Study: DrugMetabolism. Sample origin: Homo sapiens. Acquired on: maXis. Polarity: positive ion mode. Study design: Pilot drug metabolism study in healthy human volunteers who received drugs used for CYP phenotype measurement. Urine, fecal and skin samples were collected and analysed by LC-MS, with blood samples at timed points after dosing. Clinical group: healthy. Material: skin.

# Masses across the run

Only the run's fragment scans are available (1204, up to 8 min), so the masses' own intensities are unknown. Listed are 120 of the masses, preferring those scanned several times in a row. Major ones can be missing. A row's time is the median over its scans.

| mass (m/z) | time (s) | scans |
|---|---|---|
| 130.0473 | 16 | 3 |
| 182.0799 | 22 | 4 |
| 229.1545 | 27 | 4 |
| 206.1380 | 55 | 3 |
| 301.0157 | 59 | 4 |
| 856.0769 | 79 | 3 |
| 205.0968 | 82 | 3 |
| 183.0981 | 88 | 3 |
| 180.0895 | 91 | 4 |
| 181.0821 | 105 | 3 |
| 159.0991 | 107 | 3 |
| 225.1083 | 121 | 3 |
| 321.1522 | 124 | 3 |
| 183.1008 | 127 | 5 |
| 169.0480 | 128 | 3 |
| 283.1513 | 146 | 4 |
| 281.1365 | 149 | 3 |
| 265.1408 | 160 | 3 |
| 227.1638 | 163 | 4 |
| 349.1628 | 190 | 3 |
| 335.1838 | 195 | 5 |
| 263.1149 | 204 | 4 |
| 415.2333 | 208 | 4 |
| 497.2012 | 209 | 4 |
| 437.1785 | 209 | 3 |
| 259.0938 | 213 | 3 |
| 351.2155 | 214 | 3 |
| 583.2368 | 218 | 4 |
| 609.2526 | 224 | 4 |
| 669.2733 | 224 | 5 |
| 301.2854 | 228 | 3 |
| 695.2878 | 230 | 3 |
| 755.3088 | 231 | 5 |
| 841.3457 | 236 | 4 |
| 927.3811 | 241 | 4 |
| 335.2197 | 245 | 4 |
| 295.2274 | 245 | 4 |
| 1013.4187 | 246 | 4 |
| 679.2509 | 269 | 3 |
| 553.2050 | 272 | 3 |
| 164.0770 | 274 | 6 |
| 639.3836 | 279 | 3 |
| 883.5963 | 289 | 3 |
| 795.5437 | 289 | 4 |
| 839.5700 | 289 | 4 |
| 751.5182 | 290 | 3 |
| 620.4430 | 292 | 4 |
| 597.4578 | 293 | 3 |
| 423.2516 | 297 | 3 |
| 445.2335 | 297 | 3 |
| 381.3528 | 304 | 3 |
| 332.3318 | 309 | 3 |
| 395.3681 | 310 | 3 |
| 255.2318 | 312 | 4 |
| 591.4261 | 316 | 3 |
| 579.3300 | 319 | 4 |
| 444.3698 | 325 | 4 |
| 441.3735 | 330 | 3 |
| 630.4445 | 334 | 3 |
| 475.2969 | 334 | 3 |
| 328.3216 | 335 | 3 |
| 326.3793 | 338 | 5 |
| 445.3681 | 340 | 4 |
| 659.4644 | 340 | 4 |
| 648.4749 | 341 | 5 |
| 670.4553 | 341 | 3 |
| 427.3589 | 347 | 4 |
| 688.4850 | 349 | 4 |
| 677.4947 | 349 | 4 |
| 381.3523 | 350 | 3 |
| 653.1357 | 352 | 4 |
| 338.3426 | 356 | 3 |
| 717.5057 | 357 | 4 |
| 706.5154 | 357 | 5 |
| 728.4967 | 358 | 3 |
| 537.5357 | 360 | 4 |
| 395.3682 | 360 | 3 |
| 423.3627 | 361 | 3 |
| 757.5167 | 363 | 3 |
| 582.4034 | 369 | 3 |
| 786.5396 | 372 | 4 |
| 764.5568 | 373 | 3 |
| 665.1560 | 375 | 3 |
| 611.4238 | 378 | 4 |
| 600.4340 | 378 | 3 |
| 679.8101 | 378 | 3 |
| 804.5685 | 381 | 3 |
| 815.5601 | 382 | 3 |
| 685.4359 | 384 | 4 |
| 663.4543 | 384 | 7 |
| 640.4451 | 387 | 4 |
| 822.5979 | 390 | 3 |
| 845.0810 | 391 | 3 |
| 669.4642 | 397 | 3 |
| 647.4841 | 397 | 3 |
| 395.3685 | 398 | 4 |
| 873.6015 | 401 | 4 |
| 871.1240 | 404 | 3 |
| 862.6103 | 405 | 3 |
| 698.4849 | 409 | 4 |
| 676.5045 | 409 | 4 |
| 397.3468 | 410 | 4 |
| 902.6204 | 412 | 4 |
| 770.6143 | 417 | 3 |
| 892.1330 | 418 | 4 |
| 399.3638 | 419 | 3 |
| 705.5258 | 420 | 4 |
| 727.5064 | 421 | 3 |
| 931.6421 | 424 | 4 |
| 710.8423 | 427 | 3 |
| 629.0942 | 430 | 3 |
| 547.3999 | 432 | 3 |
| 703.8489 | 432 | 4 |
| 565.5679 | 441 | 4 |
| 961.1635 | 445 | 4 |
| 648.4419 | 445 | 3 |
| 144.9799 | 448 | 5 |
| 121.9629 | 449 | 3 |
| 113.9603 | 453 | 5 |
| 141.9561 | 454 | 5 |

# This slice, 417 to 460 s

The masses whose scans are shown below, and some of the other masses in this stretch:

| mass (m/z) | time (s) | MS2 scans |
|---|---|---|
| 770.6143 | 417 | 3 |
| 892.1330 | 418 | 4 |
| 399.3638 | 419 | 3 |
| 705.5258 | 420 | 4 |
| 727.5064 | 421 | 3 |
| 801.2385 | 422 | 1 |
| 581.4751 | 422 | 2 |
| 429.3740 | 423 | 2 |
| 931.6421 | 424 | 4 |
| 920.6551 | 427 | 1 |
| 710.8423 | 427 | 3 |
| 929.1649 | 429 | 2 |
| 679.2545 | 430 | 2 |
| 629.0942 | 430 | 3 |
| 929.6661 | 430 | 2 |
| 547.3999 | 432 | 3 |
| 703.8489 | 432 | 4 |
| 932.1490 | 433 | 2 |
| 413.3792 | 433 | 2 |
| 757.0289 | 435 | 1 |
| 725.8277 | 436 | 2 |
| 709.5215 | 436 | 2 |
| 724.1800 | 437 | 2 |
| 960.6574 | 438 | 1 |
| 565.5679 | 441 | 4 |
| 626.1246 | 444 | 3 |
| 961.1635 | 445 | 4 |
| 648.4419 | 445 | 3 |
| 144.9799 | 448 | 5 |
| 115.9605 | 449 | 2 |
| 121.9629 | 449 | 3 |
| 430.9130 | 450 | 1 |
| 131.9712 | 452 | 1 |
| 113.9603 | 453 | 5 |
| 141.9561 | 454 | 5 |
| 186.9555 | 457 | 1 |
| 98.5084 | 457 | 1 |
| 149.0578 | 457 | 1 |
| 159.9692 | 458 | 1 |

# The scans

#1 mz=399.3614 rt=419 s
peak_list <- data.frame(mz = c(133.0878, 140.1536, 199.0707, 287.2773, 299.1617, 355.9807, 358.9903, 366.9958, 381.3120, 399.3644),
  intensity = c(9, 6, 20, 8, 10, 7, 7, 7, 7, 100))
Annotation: Ion formula probably C28H47O+. A better scan would help confirm this.

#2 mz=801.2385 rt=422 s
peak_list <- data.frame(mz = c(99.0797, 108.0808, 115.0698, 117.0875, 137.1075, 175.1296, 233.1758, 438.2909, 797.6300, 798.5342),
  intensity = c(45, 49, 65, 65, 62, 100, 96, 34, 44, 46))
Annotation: Fragments with one fitting formula: 137.1075 C8H13N2+, 108.0808 C7H10N+. Formula: undetermined. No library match.

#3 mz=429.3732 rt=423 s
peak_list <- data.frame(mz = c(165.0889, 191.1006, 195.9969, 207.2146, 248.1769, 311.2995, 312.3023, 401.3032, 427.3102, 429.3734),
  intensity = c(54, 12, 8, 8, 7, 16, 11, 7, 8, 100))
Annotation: Ion formula probably C29H49O2+.

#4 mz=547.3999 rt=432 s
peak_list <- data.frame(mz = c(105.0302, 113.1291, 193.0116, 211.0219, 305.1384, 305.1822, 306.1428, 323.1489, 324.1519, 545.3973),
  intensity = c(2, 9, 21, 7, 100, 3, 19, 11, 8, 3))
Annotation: Likely formula C33H54O6 ([M+H]+, ion C33H55O6+).
Annotated peaks:
  m/z 323.1489 C17H23O6+
  m/z 305.1384 C17H21O5+
  m/z 211.0219 C9H7O6+
  m/z 193.0116 C9H5O5+

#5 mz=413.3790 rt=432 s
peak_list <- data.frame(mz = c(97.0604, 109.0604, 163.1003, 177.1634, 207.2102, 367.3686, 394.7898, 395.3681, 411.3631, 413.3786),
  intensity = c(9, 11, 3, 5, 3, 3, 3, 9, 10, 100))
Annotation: Ion formula probably C29H49O+. A better scan would help confirm this.

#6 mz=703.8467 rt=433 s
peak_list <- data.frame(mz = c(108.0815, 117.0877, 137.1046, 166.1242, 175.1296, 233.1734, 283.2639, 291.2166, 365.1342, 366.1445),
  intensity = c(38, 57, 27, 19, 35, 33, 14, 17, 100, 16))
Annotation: Fragments with one fitting formula: 108.0815 C7H10N+. Formula: undetermined. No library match.

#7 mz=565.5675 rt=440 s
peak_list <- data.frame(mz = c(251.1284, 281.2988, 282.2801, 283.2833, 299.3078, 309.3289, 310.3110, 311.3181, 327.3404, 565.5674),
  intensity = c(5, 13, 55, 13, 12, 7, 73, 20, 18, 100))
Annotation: Ion formula probably C36H73N2O2+.
Annotated peaks:
  m/z 565.5674 C36H73N2O2+ precursor
  m/z 310.3110 C20H40NO+
  m/z 282.2801 C18H36NO+
Candidates for C36H72N2O2 [M+H]+, with the chance of each:
  N-[2-(hexadecanoylamino)ethyl]octadecanamide, CCCCCCCCCCCCCCCCCC(=O)NCCNC(=O)CCCCCCCCCCCCCCC (22%)
  N-[4-(hexadecanoylamino)butyl]hexadecanamide, CCCCCCCCCCCCCCCC(=O)NCCCCNC(=O)CCCCCCCCCCCCCCC (9%)
  something else (69%)

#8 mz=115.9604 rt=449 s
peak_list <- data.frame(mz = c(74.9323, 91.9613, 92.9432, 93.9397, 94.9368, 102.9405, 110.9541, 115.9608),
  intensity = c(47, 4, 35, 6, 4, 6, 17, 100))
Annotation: Likely inorganic or metal-containing ion.

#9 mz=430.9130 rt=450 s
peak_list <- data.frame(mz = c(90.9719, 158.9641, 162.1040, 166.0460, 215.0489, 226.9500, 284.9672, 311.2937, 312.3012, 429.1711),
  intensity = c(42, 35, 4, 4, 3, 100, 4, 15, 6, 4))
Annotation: Likely salt cluster ion.

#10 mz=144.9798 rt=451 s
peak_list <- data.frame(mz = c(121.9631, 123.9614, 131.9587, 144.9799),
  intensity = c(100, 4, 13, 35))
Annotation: Likely inorganic or metal-containing ion. A better scan would help confirm this.

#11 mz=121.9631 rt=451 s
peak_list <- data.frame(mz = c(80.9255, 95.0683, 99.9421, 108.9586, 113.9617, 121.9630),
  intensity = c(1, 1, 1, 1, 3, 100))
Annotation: Likely inorganic or metal-containing ion. A better scan would help confirm this.

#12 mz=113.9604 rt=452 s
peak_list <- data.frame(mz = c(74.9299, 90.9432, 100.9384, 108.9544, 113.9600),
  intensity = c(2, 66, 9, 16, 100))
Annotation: Likely inorganic or metal-containing ion.

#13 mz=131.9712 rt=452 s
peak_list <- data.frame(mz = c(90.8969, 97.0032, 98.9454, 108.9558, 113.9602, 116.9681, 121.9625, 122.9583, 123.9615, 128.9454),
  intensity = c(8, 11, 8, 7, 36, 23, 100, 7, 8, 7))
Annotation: Likely inorganic or metal-containing ion.

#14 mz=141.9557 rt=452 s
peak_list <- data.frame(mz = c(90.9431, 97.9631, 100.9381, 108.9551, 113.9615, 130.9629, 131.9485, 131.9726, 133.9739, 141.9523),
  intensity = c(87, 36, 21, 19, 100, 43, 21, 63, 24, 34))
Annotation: Likely inorganic or metal-containing ion.

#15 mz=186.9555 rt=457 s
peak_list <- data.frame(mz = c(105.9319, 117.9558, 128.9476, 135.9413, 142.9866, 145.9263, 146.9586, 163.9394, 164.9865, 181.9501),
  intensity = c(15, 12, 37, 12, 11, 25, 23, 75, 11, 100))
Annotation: Likely inorganic or metal-containing ion.

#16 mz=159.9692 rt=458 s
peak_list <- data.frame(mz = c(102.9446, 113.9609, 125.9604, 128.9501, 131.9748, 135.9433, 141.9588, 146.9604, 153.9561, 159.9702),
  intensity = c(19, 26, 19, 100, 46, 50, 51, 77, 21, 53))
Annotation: Likely inorganic or metal-containing ion.

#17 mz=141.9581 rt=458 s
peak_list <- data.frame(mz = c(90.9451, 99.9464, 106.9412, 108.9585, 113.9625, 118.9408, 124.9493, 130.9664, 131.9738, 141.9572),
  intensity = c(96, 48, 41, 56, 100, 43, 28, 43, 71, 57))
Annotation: Likely inorganic or metal-containing ion. A better scan would help confirm this.

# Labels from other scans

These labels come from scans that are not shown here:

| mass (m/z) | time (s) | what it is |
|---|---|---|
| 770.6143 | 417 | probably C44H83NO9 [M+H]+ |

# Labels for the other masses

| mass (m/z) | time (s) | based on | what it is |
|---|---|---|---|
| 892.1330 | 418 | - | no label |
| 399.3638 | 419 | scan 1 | tentatively C28H47O+ |
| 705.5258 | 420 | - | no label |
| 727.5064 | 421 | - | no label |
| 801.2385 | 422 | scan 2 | no label |
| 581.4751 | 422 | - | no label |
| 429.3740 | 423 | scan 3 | tentatively C29H49O2+ |
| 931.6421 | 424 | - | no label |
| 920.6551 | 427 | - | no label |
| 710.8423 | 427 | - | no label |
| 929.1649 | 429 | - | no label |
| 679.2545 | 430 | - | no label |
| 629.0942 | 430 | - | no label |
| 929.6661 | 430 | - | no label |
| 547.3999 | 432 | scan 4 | probably C33H54O6 [M+H]+ |
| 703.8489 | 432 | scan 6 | no label |
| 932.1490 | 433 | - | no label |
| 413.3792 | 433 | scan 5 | tentatively C29H49O+ |
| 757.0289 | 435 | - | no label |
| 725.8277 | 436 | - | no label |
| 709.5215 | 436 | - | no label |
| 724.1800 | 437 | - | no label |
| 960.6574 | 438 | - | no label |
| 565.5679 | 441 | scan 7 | tentatively C36H73N2O2+ |
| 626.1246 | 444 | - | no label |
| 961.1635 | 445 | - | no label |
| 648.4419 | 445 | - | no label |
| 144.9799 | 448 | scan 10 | probably an inorganic or metal-containing ion |
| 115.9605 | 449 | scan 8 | probably an inorganic or metal-containing ion |
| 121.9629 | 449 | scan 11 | probably an inorganic or metal-containing ion |
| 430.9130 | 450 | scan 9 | probably a salt cluster ion |
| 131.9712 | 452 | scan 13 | probably an inorganic or metal-containing ion |
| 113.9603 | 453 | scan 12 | probably an inorganic or metal-containing ion |
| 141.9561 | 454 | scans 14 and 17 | probably an inorganic or metal-containing ion |
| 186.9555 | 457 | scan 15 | probably an inorganic or metal-containing ion |
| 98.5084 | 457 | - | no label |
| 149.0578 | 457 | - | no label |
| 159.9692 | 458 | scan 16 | probably an inorganic or metal-containing ion |